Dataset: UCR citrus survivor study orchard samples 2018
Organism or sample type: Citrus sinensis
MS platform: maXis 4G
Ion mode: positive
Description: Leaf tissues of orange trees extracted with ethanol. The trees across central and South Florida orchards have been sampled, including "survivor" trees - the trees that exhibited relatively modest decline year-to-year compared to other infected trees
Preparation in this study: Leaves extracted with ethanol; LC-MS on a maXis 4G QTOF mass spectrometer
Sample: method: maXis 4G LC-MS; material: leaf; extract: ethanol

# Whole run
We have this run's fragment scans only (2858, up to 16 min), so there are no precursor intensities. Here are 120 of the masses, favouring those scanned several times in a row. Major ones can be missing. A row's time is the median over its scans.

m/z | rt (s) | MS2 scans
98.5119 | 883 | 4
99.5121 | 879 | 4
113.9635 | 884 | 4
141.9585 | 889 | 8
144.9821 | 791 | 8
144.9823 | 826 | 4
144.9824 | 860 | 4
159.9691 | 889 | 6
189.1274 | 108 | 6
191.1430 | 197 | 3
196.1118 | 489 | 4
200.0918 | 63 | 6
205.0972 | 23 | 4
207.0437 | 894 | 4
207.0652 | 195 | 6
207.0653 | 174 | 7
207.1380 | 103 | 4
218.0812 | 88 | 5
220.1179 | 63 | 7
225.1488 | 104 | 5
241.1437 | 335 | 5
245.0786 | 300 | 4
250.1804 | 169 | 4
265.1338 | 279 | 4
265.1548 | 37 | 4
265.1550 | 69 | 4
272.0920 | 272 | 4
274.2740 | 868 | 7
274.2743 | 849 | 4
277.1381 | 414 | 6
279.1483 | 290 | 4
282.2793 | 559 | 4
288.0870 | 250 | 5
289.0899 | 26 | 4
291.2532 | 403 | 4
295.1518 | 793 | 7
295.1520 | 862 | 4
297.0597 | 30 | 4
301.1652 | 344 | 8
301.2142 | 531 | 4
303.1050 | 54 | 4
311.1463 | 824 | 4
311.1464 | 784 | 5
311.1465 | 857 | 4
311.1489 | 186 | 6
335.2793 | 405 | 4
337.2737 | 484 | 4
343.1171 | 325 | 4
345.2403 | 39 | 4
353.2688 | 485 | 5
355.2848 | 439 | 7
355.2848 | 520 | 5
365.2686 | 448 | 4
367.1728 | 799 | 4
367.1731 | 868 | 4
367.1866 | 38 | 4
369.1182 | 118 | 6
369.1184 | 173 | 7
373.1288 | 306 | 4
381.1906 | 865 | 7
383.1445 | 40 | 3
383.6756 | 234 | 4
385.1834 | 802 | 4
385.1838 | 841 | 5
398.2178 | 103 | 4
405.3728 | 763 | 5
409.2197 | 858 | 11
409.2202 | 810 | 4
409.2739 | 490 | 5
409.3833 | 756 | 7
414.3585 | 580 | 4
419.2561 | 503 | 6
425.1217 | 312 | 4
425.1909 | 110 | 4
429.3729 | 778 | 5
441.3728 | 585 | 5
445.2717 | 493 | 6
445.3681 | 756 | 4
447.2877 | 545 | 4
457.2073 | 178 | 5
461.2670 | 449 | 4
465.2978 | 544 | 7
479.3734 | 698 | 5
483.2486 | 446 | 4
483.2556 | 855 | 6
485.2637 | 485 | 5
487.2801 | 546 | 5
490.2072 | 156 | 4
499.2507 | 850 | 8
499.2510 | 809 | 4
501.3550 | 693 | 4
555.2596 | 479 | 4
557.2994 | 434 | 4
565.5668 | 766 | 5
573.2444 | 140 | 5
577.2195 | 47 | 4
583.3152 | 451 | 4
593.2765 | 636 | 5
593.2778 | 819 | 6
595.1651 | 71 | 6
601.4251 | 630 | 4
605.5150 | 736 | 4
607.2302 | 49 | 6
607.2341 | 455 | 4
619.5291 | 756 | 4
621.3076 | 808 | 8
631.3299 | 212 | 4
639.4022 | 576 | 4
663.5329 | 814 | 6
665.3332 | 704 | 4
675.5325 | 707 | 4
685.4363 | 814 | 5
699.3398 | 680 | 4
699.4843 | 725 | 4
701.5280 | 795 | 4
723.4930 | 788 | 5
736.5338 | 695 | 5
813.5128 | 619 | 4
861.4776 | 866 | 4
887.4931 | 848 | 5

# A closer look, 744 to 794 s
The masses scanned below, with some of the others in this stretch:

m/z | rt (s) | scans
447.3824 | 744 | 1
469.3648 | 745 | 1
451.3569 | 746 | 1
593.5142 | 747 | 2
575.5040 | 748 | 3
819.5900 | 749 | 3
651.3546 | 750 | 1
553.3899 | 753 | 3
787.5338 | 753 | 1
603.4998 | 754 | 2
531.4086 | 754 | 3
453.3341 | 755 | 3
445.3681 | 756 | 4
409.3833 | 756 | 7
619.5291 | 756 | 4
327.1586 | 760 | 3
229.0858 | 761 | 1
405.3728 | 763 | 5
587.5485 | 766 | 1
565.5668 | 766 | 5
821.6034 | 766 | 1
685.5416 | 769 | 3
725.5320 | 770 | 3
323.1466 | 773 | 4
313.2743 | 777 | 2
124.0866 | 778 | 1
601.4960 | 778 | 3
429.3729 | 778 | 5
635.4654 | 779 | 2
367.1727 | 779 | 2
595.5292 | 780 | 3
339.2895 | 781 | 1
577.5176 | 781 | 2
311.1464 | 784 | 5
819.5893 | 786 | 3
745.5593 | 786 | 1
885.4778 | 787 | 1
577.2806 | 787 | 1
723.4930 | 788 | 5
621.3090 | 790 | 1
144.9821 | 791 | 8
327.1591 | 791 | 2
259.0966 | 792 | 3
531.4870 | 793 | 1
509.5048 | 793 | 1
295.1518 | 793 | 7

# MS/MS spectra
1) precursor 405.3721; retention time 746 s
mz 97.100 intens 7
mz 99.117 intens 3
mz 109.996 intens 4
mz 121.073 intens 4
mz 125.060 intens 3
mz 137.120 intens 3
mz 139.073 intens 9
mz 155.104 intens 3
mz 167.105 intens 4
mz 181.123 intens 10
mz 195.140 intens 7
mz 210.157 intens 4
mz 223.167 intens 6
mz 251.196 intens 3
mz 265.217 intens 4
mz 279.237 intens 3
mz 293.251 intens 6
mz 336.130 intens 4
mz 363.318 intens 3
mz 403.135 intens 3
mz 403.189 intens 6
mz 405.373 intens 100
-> Tentative composition C27H49O2+. A better scan would help confirm this.

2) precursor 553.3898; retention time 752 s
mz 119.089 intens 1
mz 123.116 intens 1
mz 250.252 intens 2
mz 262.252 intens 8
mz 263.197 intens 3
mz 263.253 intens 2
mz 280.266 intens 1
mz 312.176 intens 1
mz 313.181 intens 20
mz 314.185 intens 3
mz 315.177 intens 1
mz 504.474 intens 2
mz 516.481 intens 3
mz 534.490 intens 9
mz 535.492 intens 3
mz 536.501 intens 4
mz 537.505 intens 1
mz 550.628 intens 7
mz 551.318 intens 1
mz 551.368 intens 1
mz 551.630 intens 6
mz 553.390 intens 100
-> Tentative composition C30H58NaO5S+. A better scan would help confirm this.

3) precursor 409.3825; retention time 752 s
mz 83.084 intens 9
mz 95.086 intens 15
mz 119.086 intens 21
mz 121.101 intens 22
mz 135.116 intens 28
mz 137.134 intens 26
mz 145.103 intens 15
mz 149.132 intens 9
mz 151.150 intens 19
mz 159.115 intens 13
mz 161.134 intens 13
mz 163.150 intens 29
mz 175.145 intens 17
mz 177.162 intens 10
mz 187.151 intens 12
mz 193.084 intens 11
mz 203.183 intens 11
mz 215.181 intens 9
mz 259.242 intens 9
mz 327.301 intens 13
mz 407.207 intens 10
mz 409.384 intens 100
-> Tentative composition C30H49+.

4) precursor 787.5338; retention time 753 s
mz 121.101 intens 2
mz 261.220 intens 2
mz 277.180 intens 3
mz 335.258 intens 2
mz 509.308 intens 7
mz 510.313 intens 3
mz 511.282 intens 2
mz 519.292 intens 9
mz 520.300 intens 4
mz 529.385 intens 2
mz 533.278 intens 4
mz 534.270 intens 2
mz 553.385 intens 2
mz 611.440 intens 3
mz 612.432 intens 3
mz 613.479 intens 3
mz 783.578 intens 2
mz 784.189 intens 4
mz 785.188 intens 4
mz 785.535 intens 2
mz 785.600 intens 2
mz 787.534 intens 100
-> Tentative composition C44H76NaO10+.

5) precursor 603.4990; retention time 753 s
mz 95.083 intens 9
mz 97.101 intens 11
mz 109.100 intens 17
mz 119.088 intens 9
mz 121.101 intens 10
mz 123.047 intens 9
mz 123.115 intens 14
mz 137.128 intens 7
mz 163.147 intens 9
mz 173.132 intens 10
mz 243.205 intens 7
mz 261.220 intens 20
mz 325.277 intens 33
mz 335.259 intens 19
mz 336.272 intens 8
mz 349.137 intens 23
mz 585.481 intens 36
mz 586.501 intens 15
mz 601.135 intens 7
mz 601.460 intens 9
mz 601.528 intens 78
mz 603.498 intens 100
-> Tentative composition C38H67O5+.

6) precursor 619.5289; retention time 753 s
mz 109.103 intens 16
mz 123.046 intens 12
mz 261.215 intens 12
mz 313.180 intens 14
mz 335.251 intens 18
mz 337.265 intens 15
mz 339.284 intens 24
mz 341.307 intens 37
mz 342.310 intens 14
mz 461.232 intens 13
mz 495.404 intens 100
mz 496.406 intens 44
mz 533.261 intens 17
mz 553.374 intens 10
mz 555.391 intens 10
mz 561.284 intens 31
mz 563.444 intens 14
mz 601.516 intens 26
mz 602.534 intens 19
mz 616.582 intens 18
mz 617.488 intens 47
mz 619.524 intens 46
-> Tentative composition C39H71O5+.

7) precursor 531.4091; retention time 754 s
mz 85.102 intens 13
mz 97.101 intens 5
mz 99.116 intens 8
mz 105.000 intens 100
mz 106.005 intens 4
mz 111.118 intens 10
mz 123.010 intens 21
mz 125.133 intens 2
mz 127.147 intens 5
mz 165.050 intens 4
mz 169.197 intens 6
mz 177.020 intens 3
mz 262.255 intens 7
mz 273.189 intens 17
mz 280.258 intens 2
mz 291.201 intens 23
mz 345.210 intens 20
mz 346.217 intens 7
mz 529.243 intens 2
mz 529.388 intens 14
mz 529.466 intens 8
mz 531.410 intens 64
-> C30H59O5S+; most likely C30H58O5S as [M+H]+. No structure assigned. Class: Carboxylic acids and derivatives.
Chance of each structure for C30H58O5S [M+H]+: Didodecyl 3,3'-sulphinylbispropionate, CCCCCCCCCCCCOC(=O)CC[S+]([O-])CCC(=O)OCCCCCCCCCCCC: 0.21; CCCCCCCCCCCCOC(=O)CCSCCC(=O)OCCCCCCC(O)CCCCC: 0.12; something else: 0.67
Peaks: 85.102 C6H13+; 97.101 C7H13+; 99.116 C7H15+; 105.000 C3H5O2S+; 123.010 C3H7O3S+; 273.189 C15H29O2S+; 345.210 C18H33O4S+; 531.410 C30H59O5S+ (precursor)

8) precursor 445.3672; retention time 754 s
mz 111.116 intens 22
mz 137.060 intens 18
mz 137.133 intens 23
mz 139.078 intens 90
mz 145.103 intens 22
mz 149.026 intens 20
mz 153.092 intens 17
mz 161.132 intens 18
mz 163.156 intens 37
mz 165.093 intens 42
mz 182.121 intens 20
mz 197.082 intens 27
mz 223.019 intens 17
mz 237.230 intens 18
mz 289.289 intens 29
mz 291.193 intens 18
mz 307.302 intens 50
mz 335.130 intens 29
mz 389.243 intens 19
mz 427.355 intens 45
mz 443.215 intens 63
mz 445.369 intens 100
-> Tentative composition C29H49O3+. Much of the strong signal is not assigned to this ion.

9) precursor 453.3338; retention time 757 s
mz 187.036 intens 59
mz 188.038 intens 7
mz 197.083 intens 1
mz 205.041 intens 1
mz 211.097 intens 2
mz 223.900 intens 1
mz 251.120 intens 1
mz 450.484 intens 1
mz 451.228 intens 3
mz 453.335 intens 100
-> Tentative formulas, best first: C23H50O6P+, score 0.45.

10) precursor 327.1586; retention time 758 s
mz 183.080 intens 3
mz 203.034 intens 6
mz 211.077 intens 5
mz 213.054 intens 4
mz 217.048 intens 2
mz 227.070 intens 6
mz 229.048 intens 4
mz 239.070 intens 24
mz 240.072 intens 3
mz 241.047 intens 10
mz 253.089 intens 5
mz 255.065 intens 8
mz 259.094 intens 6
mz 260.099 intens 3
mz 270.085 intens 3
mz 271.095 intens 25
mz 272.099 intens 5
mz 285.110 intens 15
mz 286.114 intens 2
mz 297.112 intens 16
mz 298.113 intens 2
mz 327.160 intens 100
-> Ion formula C20H23O4+; adduct and structure open. A better scan would help confirm this.

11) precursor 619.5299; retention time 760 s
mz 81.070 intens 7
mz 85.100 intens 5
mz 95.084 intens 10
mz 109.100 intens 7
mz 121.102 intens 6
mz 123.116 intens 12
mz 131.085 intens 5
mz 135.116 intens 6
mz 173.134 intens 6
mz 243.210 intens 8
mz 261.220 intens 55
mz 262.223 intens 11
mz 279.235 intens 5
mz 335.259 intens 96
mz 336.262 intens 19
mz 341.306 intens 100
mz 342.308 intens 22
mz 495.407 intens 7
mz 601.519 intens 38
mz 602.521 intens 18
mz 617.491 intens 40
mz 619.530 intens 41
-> C39H71O5+; most likely C39H70O5 as [M+H]+. No structure assigned. Class: Glycerolipids.
Peaks: 81.070 C6H9+; 85.100 C6H13+; 109.100 C8H13+; 121.102 C9H13+; 123.116 C9H15+; 131.085 C10H11+; 135.116 C10H15+; 243.210 C18H27+; 261.220 C18H29O+; 335.259 C21H35O3+; 341.306 C21H41O3+; 601.519 C39H69O4+; 619.530 C39H71O5+ (precursor)

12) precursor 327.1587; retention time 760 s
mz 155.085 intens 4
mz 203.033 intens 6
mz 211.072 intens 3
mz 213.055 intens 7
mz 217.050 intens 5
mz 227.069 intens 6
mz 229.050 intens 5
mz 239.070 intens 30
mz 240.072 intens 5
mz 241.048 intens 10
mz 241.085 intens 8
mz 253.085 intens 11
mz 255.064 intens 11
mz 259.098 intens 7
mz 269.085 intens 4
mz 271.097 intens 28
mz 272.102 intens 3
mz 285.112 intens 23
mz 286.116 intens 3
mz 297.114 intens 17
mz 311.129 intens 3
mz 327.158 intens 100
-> C20H23O4+; most likely C20H22O4 as [M+H]+. No structure assigned.
Chance of each structure for C20H22O4 [M+H]+: Dentatin, C=CC(C)(C)c1c2c(c(OC)c3ccc(=O)oc13)C=CC(C)(C)O2: 0.29; C=CC(C)(C)c1c(OC)c2c(c3ccc(=O)oc13)OC(C)(C)C=C2: 0.17; something else: 0.54
Peaks: 155.085 C12H11+; 203.033 C11H7O4+; 213.055 C13H9O3+; 217.050 C12H9O4+; 229.050 C13H9O4+; 239.070 C15H11O3+; 241.085 C15H13O3+; 253.085 C16H13O3+; 255.064 C15H11O4+; 271.097 C16H15O4+; 285.112 C17H17O4+; 327.158 C20H23O4+ (precursor)

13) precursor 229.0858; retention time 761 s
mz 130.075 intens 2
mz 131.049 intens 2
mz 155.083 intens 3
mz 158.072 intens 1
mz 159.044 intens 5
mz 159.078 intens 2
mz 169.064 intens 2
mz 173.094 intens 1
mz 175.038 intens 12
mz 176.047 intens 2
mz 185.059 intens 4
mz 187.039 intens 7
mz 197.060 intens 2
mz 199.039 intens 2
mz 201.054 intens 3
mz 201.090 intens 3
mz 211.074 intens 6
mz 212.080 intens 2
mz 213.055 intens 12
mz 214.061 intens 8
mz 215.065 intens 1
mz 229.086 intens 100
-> C14H13O3+; most likely C14H12O3 as [M+H]+. No structure assigned.
Chance of each structure for C14H12O3 [M+H]+: Seselin, CC1(C)C=Cc2c(ccc3ccc(=O)oc23)O1: 0.19; Xanthyletin, CC1(C)C=Cc2cc3ccc(=O)oc3cc2O1: 0.11; something else: 0.70
Peaks: 131.049 C9H7O+; 158.072 C11H10O+•; 159.044 C10H7O2+; 169.064 C12H9O+; 175.038 C10H7O3+; 176.047 C10H8O3+•; 185.059 C12H9O2+; 187.039 C11H7O3+; 197.060 C13H9O2+; 199.039 C12H7O3+; 201.054 C12H9O3+; 213.055 C13H9O3+; 214.061 C13H10O3+•; 229.086 C14H13O3+ (precursor)

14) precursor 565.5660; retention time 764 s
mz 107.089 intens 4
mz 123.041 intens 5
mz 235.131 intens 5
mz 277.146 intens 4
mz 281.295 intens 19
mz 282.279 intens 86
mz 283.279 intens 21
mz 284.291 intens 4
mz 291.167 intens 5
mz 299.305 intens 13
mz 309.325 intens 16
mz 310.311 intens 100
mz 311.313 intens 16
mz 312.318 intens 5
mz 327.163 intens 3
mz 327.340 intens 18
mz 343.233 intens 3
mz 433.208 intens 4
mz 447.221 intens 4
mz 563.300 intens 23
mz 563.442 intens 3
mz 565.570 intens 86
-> Tentative formulas, best first: C36H73N2O2+, score 0.30.

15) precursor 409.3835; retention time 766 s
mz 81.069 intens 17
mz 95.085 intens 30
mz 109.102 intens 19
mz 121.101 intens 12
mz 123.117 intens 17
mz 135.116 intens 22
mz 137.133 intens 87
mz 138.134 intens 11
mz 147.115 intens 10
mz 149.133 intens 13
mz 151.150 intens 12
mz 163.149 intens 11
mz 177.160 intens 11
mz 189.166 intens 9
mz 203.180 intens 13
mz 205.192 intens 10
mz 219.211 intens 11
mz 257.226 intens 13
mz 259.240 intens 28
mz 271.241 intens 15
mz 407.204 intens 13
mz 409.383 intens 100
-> Ion formula C30H49+; adduct and structure open.
Peaks: 81.069 C6H9+; 95.085 C7H11+; 109.102 C8H13+; 121.101 C9H13+; 123.117 C9H15+; 135.116 C10H15+; 137.133 C10H17+; 149.133 C11H17+; 163.149 C12H19+; 203.180 C15H23+; 219.211 C16H27+; 257.226 C19H29+; 271.241 C20H31+; 409.383 C30H49+ (precursor)

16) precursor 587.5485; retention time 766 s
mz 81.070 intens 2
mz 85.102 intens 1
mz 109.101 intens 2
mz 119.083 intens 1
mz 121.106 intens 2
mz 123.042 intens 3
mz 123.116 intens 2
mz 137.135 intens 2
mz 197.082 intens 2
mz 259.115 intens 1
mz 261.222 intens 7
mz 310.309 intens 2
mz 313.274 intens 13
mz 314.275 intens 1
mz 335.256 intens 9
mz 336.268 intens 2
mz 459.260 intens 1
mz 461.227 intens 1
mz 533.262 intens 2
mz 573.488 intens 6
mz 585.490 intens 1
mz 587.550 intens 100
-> Tentative composition C36H72N2NaO2+. Another ion of the same compound would help confirm this.

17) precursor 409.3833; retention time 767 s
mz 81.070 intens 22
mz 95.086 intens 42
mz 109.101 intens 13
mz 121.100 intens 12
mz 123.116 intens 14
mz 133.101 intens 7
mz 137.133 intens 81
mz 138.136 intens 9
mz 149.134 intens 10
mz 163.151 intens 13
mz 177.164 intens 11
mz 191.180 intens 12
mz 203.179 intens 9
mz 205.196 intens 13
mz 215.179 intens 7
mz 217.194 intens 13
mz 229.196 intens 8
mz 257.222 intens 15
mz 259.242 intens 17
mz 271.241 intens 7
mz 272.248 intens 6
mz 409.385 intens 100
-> Ion formula C30H49+; adduct and structure open.
Peaks: 81.070 C6H9+; 95.086 C7H11+; 109.101 C8H13+; 123.116 C9H15+; 133.101 C10H13+; 137.133 C10H17+; 177.164 C13H21+; 203.179 C15H23+; 205.196 C15H25+; 215.179 C16H23+; 217.194 C16H25+; 259.242 C19H31+; 271.241 C20H31+; 409.385 C30H49+ (precursor)

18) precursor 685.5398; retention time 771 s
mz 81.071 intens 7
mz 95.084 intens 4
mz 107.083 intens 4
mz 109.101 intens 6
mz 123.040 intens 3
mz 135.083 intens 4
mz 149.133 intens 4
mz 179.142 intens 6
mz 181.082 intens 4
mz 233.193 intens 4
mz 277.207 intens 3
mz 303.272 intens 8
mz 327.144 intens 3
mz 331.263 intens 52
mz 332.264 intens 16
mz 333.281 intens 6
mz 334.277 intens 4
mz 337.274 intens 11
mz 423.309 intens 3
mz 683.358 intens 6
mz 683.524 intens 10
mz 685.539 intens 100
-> Tentative composition C43H73O6+. A better scan would help confirm this.
Peaks: 81.071 C6H9+; 109.101 C8H13+; 149.133 C11H17+; 179.142 C12H19O+; 331.263 C22H35O2+; 337.274 C21H37O3+; 423.309 C25H43O5+; 685.539 C43H73O6+ (precursor)

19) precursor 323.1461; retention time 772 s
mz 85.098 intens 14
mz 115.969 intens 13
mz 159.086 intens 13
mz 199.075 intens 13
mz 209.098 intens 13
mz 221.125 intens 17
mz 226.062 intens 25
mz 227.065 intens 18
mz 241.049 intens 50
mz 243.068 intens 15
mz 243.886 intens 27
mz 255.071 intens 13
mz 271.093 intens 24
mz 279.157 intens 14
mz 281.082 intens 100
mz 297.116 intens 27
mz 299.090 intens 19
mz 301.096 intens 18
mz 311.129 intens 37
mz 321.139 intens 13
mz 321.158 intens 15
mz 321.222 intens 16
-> Neutral losses: CO2 to 279.157.

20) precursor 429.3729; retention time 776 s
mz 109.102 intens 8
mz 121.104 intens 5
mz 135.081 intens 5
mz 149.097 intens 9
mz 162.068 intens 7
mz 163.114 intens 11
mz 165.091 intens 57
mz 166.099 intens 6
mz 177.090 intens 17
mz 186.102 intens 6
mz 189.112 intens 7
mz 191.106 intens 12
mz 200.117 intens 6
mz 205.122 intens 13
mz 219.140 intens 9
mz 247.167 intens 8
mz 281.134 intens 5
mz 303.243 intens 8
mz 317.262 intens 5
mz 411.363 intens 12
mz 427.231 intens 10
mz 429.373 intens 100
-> Ion formula C29H49O2+; adduct and structure open.
Peaks: 149.097 C10H13O+; 162.068 C10H10O2+•; 165.091 C10H13O2+; 166.099 C10H14O2+•; 191.106 C12H15O2+; 205.122 C13H17O2+; 411.363 C29H47O+; 429.373 C29H49O2+ (precursor)

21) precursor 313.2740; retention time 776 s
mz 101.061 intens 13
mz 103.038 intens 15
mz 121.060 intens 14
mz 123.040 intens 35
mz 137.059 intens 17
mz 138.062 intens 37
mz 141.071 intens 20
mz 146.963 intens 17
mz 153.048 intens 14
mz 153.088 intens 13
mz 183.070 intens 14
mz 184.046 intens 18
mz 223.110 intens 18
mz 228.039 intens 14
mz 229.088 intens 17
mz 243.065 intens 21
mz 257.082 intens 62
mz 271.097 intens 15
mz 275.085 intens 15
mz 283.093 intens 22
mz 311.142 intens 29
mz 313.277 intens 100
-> Unknown.

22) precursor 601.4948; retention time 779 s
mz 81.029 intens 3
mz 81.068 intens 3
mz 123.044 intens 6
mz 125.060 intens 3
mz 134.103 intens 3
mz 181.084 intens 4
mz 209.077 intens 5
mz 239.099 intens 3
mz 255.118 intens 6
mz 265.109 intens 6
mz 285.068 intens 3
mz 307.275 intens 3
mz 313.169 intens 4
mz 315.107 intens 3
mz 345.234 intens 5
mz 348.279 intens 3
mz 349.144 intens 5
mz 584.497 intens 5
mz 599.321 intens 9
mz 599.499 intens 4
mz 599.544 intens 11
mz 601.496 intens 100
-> Small ions: 125.060 C7H9O2+, 123.044 C7H7O2+.

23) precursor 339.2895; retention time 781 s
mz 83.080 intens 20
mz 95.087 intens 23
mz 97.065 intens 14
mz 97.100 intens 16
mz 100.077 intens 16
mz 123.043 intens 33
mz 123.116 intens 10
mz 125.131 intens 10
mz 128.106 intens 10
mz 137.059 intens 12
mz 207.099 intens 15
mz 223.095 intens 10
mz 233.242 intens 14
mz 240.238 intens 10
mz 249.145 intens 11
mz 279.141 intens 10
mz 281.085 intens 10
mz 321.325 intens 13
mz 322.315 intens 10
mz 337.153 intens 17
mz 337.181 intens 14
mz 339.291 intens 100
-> Tentative composition C21H39O3+. Possibly formed in the source.

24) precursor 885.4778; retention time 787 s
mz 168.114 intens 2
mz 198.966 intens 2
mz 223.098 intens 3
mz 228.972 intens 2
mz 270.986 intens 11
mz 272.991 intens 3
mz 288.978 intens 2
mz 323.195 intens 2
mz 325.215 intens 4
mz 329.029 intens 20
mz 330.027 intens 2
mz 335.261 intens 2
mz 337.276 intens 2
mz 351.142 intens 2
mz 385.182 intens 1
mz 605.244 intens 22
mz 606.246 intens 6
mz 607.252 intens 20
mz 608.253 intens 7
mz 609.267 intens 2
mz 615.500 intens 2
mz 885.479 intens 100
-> Unknown.

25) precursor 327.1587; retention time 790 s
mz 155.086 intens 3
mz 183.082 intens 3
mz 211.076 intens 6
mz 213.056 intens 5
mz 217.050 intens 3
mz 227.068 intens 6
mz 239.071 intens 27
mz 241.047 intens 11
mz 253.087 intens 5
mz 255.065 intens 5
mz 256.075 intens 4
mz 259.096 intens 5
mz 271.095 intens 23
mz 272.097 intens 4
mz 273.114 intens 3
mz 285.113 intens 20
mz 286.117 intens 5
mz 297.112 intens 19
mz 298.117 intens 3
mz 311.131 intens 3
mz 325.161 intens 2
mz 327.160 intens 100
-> C20H23O4+; most likely C20H22O4 as [M+H]+. No structure assigned.
Chance of each structure for C20H22O4 [M+H]+: Dentatin, C=CC(C)(C)c1c2c(c(OC)c3ccc(=O)oc13)C=CC(C)(C)O2: 0.29; C=CC(C)(C)c1c(OC)c2c(c3ccc(=O)oc13)OC(C)(C)C=C2: 0.17; something else: 0.54
Peaks: 155.086 C12H11+; 211.076 C14H11O2+; 217.050 C12H9O4+; 239.071 C15H11O3+; 255.065 C15H11O4+; 259.096 C15H15O4+; 271.095 C16H15O4+; 285.113 C17H17O4+; 297.112 C18H17O4+; 327.160 C20H23O4+ (precursor)

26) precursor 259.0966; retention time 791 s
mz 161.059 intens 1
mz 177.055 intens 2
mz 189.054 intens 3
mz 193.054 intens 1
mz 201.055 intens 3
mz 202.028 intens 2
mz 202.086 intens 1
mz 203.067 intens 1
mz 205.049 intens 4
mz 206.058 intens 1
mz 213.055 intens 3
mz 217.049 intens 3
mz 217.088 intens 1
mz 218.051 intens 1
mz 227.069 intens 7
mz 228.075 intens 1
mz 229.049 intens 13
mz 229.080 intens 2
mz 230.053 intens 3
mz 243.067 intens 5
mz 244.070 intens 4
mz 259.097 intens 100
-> C15H15O4+; most likely C15H14O4 as [M+H]+. No structure assigned. Class: Coumarins and derivatives.
Chance of each structure for C15H14O4 [M+H]+: Xanthoxyletin, COc1c2c(cc3oc(=O)ccc13)OC(C)(C)C=C2: 0.24; 5-Methoxyseselin, COc1cc2c(c3oc(=O)ccc13)C=CC(C)(C)O2: 0.07; something else: 0.69
Peaks: 161.059 C10H9O2+; 177.055 C10H9O3+; 189.054 C11H9O3+; 201.055 C12H9O3+; 205.049 C11H9O4+; 213.055 C13H9O3+; 217.049 C12H9O4+; 227.069 C14H11O3+; 229.049 C13H9O4+; 259.097 C15H15O4+ (precursor)

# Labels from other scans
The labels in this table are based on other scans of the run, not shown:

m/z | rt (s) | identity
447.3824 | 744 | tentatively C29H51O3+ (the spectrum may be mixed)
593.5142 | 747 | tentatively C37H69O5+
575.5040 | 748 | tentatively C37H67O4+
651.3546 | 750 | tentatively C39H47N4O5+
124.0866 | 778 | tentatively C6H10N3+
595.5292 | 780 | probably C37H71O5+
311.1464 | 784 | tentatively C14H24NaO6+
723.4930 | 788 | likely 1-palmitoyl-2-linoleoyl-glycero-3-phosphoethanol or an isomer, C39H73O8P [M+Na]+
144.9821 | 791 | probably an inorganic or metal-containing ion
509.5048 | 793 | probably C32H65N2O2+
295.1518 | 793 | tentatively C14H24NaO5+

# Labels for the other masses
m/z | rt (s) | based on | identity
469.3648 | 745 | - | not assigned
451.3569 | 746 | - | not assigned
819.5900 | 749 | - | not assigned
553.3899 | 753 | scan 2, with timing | probably [M+Na]+ of the molecule that gives 531.4086 (C30H58O5S)
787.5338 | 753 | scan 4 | tentatively C44H76NaO10+
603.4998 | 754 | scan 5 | tentatively C38H67O5+
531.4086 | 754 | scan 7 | probably C30H58O5S [M+H]+
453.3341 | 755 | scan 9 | not assigned
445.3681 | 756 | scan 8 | tentatively C29H49O3+ (the spectrum may be mixed)
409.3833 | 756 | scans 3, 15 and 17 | tentatively C30H49+
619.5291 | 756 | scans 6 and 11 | probably C39H70O5 [M+H]+
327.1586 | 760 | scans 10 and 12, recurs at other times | probably C20H22O4 [M+H]+ (perhaps background, or a peak's tail)
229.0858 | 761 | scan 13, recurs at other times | probably C14H12O3 [M+H]+ (perhaps background, or a peak's tail)
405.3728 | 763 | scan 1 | tentatively C27H49O2+
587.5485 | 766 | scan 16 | tentatively C36H72N2NaO2+
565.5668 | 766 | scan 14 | not assigned
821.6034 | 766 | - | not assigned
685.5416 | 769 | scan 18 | tentatively C43H73O6+
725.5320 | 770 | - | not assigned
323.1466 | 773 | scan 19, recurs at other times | not assigned (perhaps background, or a peak's tail)
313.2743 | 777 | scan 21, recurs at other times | not assigned (perhaps background, or a peak's tail)
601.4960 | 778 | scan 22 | not assigned
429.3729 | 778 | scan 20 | C29H49O2+
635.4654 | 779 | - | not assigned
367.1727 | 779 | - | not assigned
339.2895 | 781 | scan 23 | tentatively C21H39O3+
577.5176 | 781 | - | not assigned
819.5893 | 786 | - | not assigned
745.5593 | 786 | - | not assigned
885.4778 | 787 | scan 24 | not assigned
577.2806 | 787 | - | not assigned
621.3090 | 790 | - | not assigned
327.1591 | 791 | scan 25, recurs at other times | probably C20H22O4 [M+H]+ (perhaps background, or a peak's tail)
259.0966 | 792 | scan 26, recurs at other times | probably C15H14O4 [M+H]+ (perhaps background, or a peak's tail)
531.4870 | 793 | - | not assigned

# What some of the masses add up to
- At 754 s, 2 masses probably come from one molecule, C30H58O5S: 531.4086 [M+H]+ and 553.3899 [M+Na]+.